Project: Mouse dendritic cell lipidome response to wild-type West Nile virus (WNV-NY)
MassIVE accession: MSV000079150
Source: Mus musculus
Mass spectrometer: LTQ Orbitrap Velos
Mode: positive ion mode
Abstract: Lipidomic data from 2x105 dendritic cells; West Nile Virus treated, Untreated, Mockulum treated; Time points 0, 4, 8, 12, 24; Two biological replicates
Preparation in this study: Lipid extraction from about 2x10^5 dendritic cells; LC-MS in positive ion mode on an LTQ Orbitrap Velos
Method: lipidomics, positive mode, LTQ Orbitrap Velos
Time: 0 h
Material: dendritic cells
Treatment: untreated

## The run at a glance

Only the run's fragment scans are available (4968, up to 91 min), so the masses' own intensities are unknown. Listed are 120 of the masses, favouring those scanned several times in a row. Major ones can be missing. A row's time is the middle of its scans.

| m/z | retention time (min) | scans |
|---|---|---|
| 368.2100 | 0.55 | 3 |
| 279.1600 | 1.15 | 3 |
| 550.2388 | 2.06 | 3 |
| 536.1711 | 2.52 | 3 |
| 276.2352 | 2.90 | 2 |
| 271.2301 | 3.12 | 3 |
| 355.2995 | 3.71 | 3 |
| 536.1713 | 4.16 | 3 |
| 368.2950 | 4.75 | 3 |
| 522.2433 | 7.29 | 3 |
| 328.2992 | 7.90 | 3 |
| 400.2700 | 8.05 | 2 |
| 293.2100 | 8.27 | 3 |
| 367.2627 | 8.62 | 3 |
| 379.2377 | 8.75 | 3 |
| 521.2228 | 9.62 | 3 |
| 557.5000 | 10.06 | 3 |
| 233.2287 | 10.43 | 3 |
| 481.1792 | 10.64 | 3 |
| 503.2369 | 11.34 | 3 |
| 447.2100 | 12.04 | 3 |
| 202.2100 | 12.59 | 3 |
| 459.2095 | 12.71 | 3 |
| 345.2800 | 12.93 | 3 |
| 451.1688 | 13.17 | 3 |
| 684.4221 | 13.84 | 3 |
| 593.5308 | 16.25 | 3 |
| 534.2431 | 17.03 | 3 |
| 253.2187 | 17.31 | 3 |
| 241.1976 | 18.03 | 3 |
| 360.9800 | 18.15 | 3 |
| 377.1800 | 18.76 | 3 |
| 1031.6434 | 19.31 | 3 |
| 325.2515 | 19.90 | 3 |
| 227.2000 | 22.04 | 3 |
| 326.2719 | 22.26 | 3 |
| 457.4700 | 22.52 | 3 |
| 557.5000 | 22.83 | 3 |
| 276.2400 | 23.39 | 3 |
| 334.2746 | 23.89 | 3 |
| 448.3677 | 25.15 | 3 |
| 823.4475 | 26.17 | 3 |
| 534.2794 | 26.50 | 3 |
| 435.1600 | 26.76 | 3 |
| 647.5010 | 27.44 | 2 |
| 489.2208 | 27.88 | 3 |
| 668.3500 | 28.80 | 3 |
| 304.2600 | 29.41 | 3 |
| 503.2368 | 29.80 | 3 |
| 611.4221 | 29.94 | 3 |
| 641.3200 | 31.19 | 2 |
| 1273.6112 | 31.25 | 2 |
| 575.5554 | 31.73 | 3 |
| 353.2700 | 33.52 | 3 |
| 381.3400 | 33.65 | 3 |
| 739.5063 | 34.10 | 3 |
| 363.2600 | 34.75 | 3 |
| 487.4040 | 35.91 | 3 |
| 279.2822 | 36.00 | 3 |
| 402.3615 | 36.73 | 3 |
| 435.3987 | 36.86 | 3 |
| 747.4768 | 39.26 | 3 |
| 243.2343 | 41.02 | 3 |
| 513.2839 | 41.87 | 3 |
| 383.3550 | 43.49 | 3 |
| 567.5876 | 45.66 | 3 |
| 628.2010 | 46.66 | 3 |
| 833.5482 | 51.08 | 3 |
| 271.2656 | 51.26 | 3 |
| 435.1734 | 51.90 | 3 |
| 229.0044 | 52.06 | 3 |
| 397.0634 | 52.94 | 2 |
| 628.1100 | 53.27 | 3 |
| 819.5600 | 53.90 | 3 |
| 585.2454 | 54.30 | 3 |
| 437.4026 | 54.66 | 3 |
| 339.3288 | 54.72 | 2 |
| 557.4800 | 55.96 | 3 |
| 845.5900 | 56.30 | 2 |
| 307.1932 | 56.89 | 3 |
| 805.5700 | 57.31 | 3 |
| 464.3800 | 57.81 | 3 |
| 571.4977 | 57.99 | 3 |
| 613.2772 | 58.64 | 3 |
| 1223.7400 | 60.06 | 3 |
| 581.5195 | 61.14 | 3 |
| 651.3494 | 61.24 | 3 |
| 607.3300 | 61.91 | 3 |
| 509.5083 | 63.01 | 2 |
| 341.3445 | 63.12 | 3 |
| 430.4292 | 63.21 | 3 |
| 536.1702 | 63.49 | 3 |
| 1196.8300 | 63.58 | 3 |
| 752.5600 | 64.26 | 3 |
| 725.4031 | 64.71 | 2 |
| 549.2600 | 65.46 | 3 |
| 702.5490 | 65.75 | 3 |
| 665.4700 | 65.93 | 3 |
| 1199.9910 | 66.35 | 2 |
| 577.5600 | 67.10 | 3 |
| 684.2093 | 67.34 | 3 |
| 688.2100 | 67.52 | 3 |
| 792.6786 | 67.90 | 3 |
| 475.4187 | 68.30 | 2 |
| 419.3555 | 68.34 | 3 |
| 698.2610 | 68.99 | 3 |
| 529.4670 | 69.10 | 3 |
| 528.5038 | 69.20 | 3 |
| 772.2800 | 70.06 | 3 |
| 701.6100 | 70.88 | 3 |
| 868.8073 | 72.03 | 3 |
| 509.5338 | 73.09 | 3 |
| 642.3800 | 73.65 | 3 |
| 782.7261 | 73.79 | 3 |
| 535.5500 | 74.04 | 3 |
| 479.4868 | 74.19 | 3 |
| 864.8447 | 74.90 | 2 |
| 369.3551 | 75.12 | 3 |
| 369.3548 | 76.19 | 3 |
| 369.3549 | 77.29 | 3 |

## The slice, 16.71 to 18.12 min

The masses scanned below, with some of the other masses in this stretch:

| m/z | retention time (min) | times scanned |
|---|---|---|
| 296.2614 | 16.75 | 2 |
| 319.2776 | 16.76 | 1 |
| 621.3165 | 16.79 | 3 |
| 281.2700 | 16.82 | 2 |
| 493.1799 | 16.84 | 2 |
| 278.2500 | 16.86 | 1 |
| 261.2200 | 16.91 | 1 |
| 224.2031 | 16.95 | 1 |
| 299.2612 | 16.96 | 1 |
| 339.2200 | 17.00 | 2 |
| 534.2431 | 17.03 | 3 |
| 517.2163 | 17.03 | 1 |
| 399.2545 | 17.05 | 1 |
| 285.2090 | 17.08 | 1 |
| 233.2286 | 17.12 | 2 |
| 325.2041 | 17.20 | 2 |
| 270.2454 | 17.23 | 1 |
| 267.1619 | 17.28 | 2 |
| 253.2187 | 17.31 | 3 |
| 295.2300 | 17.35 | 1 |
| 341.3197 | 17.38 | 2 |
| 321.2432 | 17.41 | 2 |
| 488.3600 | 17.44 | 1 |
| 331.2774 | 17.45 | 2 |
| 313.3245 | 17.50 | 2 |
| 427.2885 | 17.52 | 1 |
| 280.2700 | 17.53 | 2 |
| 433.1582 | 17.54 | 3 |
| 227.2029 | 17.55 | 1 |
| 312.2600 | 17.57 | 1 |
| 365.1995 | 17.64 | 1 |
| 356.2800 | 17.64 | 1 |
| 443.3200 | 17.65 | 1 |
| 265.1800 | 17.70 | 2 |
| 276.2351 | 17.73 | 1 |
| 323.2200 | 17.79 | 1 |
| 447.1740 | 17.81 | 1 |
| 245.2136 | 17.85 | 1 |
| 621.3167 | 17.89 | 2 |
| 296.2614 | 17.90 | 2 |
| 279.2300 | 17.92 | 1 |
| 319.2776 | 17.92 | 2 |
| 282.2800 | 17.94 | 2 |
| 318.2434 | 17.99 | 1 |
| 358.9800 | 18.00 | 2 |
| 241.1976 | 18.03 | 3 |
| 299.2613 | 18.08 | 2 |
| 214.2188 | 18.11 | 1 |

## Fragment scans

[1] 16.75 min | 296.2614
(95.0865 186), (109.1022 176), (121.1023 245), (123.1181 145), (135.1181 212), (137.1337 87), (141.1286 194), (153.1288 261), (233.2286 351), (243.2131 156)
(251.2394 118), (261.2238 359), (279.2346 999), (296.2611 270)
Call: Composition C18H34NO2+; not identified further.
Assigned peaks:
  296.2611: C18H34NO2+ precursor
  279.2346: C18H31O2+ loss of NH3
  261.2238: C18H29O+ loss of H2O + NH3
  251.2394: C17H31O+ loss of CH3NO
  243.2131: C18H27+ loss of 2 H2O + NH3
  233.2286: C17H29+ loss of CH5NO2
  153.1288: C10H17O+
  141.1286: C9H17O+
  137.1337: C10H17+
  135.1181: C10H15+
  123.1181: C9H15+
  121.1023: C9H13+
  109.1022: C8H13+
  95.0865: C7H11+

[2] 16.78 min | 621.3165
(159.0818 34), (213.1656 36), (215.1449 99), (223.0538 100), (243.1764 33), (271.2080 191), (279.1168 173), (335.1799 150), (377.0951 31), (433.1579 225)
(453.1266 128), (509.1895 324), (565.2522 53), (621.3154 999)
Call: Ion C33H51O7P2+, likely [M+H]+ of C33H50O7P2; structure open. Class: Benzene and substituted derivatives.
Assigned peaks:
  621.3154: C33H51O7P2+ precursor
  565.2522: C29H43O7P2+ loss of C4H8
  509.1895: C25H35O7P2+
  453.1266: C21H27O7P2+
  433.1579: C19H31O7P2+
  377.0951: C15H23O7P2+
  335.1799: C19H28O3P+
  279.1168: C15H20O3P+
  271.2080: C19H27O+
  243.1764: C17H23O+
  223.0538: C11H12O3P+
  215.1449: C15H19O+
  213.1656: C16H21+
  159.0818: C11H11O+

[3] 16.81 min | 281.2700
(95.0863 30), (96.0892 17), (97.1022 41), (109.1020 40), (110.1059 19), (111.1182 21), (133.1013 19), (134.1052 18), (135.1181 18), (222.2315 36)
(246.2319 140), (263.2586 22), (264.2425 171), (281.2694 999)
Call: Neutral losses: NH3 to 264.2425, H2O to 263.2586, H2O + NH3 to 246.2319. Formula: undetermined. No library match.

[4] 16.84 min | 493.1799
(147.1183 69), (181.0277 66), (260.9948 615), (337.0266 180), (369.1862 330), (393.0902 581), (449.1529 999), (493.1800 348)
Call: Low-mass fragments fit 147.1183 C11H15+. Ranked ion formulas (unconfirmed): C21H35O9P2+, score 0.34; C26H31NaO6P+, score 0.14. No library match.

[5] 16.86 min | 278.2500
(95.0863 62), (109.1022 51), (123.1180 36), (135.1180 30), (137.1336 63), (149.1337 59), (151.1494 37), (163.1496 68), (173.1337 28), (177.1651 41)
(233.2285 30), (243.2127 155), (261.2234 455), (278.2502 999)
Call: Composition C18H32NO+; not identified further.
Assigned peaks:
  278.2502: C18H32NO+ precursor
  261.2234: C18H29O+ loss of NH3
  243.2127: C18H27+ loss of H2O + NH3
  233.2285: C17H29+ loss of CH3NO
  177.1651: C13H21+
  163.1496: C12H19+
  151.1494: C11H19+
  149.1337: C11H17+
  137.1336: C10H17+
  135.1180: C10H15+
  123.1180: C9H15+
  109.1022: C8H13+
  95.0863: C7H11+

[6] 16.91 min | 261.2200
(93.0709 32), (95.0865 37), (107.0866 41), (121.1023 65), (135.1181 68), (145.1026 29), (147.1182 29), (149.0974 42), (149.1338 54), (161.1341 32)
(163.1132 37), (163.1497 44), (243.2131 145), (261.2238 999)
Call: Low-mass fragments fit 95.0865 C7H11+. Formula: undetermined. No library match.

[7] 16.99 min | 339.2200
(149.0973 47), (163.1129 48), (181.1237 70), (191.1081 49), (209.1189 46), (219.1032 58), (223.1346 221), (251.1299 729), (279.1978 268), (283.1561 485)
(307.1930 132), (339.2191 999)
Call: Ion C19H31O5+, likely [M+H]+ of C19H30O5; structure open.
Assigned peaks:
  339.2191: C19H31O5+ precursor
  307.1930: C18H27O4+ loss of CH4O
  283.1561: C15H23O5+ loss of C4H8
  279.1978: C17H27O3+ loss of C2H4O2
  251.1299: C14H19O4+ loss of C5H12O
  223.1346: C13H19O3+
  209.1189: C12H17O3+
  191.1081: C12H15O2+
  181.1237: C11H17O2+
  163.1129: C11H15O+
  149.0973: C10H13O+

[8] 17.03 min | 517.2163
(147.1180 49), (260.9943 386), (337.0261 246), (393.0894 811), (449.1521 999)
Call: Neutral losses: C5H8 to 449.1521. Ranked ion formulas (unconfirmed): C25H33N4O6S+, score 0.15. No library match.

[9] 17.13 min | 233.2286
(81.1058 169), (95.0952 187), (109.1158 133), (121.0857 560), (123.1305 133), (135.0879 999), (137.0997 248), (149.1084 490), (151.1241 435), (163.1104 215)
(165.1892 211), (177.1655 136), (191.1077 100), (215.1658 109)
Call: Composition C17H29+; not identified further. A better scan would help confirm this. Some main peaks are unassigned, so the spectrum may be mixed.

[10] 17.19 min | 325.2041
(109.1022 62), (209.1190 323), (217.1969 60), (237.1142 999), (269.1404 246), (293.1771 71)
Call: Tentative composition C18H29O5+. The call may need more than this one scan.
Assigned peaks:
  293.1771: C17H25O4+ loss of CH4O
  269.1404: C14H21O5+ loss of C4H8
  237.1142: C13H17O4+ loss of C5H12O
  217.1969: C16H25+
  209.1190: C12H17O3+
  109.1022: C8H13+

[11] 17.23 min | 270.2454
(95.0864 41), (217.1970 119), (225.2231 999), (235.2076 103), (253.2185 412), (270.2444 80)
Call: Composition C16H32NO2+; not identified further.
Assigned peaks:
  270.2444: C16H32NO2+ precursor
  253.2185: C16H29O2+ loss of NH3
  235.2076: C16H27O+ loss of H2O + NH3
  225.2231: C15H29O+ loss of CH3NO
  217.1970: C16H25+ loss of 2 H2O + NH3
  95.0864: C7H11+

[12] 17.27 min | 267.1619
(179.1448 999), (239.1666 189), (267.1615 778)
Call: Composition C15H23O4+; not identified further.
Assigned peaks:
  267.1615: C15H23O4+ precursor
  239.1666: C14H23O3+ loss of CO
  179.1448: C12H19O+ loss of C3H4O3

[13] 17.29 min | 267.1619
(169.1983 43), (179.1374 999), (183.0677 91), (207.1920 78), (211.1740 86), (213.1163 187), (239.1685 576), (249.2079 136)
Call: Composition C15H23O4+; not identified further. A better scan would help confirm this. Some main peaks are unassigned, so the spectrum may be mixed.

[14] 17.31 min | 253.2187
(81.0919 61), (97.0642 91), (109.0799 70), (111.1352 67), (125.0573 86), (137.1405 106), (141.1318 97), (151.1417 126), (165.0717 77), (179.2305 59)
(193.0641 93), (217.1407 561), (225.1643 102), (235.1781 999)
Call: Tentative composition C16H29O2+. A better scan would help confirm this. Some main peaks are unassigned, so the spectrum may be mixed.

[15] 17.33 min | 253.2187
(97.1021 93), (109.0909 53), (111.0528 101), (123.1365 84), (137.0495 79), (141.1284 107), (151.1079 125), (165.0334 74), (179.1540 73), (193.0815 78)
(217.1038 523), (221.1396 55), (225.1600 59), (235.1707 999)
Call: Tentative composition C16H29O2+. A better scan would help confirm this. Some main peaks are unassigned, so the spectrum may be mixed.

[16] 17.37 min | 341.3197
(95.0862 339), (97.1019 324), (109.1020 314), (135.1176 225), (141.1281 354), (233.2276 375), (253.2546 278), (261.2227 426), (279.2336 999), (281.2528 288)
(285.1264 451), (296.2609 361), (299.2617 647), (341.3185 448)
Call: Neutral losses: C2H7N to 296.2609. Low-mass fragments fit 135.1176 C10H15+, 109.1020 C8H13+, 97.1019 C7H13+, 95.0862 C7H11+. Formula: undetermined. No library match.

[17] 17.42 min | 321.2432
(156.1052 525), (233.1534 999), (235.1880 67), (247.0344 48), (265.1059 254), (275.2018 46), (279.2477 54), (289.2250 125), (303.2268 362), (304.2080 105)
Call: Tentative composition C18H34NaO3+.

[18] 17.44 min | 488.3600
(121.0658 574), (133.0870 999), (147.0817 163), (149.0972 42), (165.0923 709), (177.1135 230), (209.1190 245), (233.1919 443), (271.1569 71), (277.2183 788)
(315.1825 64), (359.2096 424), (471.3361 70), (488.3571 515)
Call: Low-mass fragments fit 133.0870 C6H13O3+, 121.0658 C8H9O+. Formula: undetermined. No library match.

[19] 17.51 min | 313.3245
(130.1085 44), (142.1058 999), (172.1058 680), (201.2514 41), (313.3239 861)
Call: Composition C19H41N2O+; not identified further. A better scan would help confirm this. Some main peaks are unassigned, so the spectrum may be mixed.

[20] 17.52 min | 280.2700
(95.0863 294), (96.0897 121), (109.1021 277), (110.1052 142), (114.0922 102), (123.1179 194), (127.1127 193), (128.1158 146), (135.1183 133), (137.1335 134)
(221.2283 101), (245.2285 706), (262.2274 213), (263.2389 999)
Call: Formula: undetermined. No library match.

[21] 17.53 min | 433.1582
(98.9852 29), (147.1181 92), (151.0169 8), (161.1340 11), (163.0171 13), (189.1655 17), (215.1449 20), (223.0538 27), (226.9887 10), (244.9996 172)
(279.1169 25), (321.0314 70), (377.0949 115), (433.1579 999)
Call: Neutral losses: C4H8 to 377.0949. Low-mass fragments fit 161.1340 C12H17+, 147.1181 C11H15+. Ranked ion formulas (unconfirmed): C19H31O7P2+, score 0.35; C24H27NaO4P+, score 0.09. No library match.

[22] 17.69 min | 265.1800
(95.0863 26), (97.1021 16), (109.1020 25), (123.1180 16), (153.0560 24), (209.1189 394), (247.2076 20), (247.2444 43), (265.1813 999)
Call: Low-mass fragments fit 153.0560 C8H9O3+, 109.1020 C8H13+, 95.0863 C7H11+. Formula: undetermined. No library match.

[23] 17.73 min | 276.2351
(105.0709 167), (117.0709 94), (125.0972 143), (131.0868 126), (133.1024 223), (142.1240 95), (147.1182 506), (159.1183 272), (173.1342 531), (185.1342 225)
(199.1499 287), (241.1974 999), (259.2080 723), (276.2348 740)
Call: Composition C18H30NO+; not identified further.
Assigned peaks:
  276.2348: C18H30NO+ precursor
  259.2080: C18H27O+ loss of NH3
  241.1974: C18H25+ loss of H2O + NH3
  199.1499: C15H19+
  173.1342: C13H17+
  159.1183: C12H15+
  147.1182: C11H15+
  142.1240: C8H16NO+
  133.1024: C10H13+
  131.0868: C10H11+
  125.0972: C8H13O+
  117.0709: C9H9+
  105.0709: C8H9+

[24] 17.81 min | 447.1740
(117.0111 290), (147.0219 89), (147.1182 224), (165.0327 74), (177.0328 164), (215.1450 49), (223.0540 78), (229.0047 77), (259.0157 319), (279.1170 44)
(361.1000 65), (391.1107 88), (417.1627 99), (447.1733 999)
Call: Neutral losses: CH2O to 417.1627, C4H8 to 391.1107. Low-mass fragments fit 147.1182 C11H15+. Ranked ion formulas (unconfirmed): C20H33O7P2+, score 0.22. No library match.

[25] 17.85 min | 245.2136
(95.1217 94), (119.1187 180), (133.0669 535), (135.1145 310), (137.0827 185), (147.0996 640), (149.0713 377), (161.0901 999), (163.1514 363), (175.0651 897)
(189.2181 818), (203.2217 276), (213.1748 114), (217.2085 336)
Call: Formula: undetermined. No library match.

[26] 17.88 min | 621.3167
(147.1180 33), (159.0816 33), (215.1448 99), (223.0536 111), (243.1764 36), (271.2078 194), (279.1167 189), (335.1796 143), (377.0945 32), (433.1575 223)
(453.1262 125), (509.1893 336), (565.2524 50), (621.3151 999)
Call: Ion C33H51O7P2+, likely [M+H]+ of C33H50O7P2; structure open. Class: Benzene and substituted derivatives.
Assigned peaks:
  621.3151: C33H51O7P2+ precursor
  565.2524: C29H43O7P2+ loss of C4H8
  509.1893: C25H35O7P2+
  453.1262: C21H27O7P2+
  433.1575: C19H31O7P2+
  377.0945: C15H23O7P2+
  335.1796: C19H28O3P+
  279.1167: C15H20O3P+
  271.2078: C19H27O+
  243.1764: C17H23O+
  223.0536: C11H12O3P+
  215.1448: C15H19O+
  159.0816: C11H11O+
  147.1180: C11H15+

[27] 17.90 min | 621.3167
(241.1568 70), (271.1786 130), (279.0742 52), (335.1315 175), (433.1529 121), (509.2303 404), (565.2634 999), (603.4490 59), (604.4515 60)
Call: Composition C33H51O7P2+; not identified further. A better scan would help confirm this.

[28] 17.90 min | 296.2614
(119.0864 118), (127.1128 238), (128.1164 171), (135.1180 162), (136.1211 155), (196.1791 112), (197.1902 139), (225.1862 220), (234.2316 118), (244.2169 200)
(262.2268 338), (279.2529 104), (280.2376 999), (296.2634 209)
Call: Tentative composition C18H34NO2+.

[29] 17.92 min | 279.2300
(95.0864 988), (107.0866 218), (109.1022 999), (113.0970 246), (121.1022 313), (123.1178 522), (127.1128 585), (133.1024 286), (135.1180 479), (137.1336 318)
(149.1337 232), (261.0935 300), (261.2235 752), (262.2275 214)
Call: Low-mass fragments fit 127.1128 C8H15O+, 113.0970 C7H13O+. Formula: undetermined. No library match.

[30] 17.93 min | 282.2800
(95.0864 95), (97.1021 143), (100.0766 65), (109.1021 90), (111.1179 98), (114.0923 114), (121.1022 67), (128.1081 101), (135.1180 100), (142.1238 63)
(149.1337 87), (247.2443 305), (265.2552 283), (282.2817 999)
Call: Tentatively the lipid FA 18:1 amide (C18H35NO, [M+H]+).
Assigned peaks:
  282.2817: C18H36NO+ precursor
  265.2552: C18H33O+ loss of NH3
  247.2443: C18H31+ loss of H2O + NH3
  149.1337: C11H17+
  142.1238: C8H16NO+
  135.1180: C10H15+
  128.1081: C7H14NO+
  121.1022: C9H13+
  114.0923: C6H12NO+
  111.1179: C8H15+
  109.1021: C8H13+
  100.0766: C5H10NO+
  97.1021: C7H13+
  95.0864: C7H11+

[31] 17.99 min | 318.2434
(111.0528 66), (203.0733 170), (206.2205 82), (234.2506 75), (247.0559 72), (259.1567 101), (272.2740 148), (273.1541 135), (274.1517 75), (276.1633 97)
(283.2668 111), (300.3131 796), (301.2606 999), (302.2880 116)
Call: Tentative composition C18H33NNaO2+. This ion alone may not settle the call.

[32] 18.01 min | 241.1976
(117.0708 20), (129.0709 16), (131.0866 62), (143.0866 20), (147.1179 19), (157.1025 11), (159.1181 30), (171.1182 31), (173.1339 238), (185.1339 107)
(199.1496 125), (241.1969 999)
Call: Composition C18H25+; not identified further.
Assigned peaks:
  241.1969: C18H25+ precursor
  199.1496: C15H19+ loss of C3H6
  185.1339: C14H17+ loss of C4H8
  173.1339: C13H17+ loss of C5H8
  171.1182: C13H15+ loss of C5H10
  159.1181: C12H15+ loss of C6H10
  157.1025: C12H13+ loss of C6H12
  147.1179: C11H15+ loss of C7H10
  143.0866: C11H11+ loss of C7H14
  131.0866: C10H11+
  129.0709: C10H9+
  117.0708: C9H9+

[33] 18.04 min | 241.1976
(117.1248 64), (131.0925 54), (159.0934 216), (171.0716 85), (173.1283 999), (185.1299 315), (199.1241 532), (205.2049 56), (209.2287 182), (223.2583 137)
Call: Composition C18H25+; not identified further. A better scan would help confirm this. Some main peaks are unassigned, so the spectrum may be mixed.

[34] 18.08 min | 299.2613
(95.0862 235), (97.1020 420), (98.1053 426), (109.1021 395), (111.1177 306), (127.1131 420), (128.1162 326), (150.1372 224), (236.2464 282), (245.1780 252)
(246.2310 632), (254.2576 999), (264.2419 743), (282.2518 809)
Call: Low-mass fragments fit 127.1131 C8H15O+, 97.1020 C7H13+, 95.0862 C7H11+. Formula: undetermined. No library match.

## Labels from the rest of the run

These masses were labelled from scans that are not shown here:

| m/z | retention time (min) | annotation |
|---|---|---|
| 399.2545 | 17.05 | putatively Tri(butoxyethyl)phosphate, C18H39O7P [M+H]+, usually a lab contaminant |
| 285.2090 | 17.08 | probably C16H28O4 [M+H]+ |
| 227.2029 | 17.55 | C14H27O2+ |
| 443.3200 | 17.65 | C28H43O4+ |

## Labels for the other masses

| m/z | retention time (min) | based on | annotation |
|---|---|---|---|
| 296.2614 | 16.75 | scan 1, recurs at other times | C18H34NO2+ (perhaps background, or a peak's tail) |
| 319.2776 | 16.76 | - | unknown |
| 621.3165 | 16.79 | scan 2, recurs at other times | probably C33H50O7P2 [M+H]+ (perhaps background, or a peak's tail) |
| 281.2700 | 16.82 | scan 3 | unknown |
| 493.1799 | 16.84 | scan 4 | unknown |
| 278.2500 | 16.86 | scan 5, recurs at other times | C18H32NO+ (perhaps background, or a peak's tail) |
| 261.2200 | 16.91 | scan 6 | unknown |
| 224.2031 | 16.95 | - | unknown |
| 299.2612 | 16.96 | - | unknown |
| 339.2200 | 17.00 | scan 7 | probably C19H30O5 [M+H]+ |
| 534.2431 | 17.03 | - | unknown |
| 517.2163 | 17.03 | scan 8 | unknown |
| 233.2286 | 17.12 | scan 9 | probably C17H29+ (the spectrum may be mixed) |
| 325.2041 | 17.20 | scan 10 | tentatively C18H29O5+ |
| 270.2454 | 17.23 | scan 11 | C16H32NO2+ |
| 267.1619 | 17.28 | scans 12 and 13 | C15H23O4+ |
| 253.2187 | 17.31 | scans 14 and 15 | tentatively C16H29O2+ (the spectrum may be mixed) |
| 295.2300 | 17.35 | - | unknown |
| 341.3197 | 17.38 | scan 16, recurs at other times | unknown (perhaps background, or a peak's tail) |
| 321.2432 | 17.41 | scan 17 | tentatively C18H34NaO3+ |
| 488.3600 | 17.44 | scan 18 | unknown |
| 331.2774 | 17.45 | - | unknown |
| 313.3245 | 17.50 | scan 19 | probably C19H41N2O+ (the spectrum may be mixed) |
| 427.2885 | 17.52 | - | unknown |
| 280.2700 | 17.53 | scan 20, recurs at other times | unknown (perhaps background, or a peak's tail) |
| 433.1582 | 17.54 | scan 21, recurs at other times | unknown (perhaps background, or a peak's tail) |
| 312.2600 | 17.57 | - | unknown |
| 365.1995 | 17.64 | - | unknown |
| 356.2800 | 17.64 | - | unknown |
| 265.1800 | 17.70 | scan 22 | unknown |
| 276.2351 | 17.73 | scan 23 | C18H30NO+ |
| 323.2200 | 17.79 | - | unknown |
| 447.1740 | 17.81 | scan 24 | unknown |
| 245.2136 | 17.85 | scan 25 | unknown |
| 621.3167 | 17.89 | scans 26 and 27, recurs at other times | probably C33H50O7P2 [M+H]+ (perhaps background, or a peak's tail) |
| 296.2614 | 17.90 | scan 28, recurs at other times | tentatively C18H34NO2+ (perhaps background, or a peak's tail) |
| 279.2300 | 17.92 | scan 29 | unknown |
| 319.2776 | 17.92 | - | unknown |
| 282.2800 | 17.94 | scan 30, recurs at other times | tentatively FA 18:1 amide, C18H35NO [M+H]+, usually a lab contaminant (perhaps background, or a peak's tail) |
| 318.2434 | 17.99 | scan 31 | tentatively C18H33NNaO2+ |
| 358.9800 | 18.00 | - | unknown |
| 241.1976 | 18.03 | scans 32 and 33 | C18H25+ |
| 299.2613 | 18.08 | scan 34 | unknown |
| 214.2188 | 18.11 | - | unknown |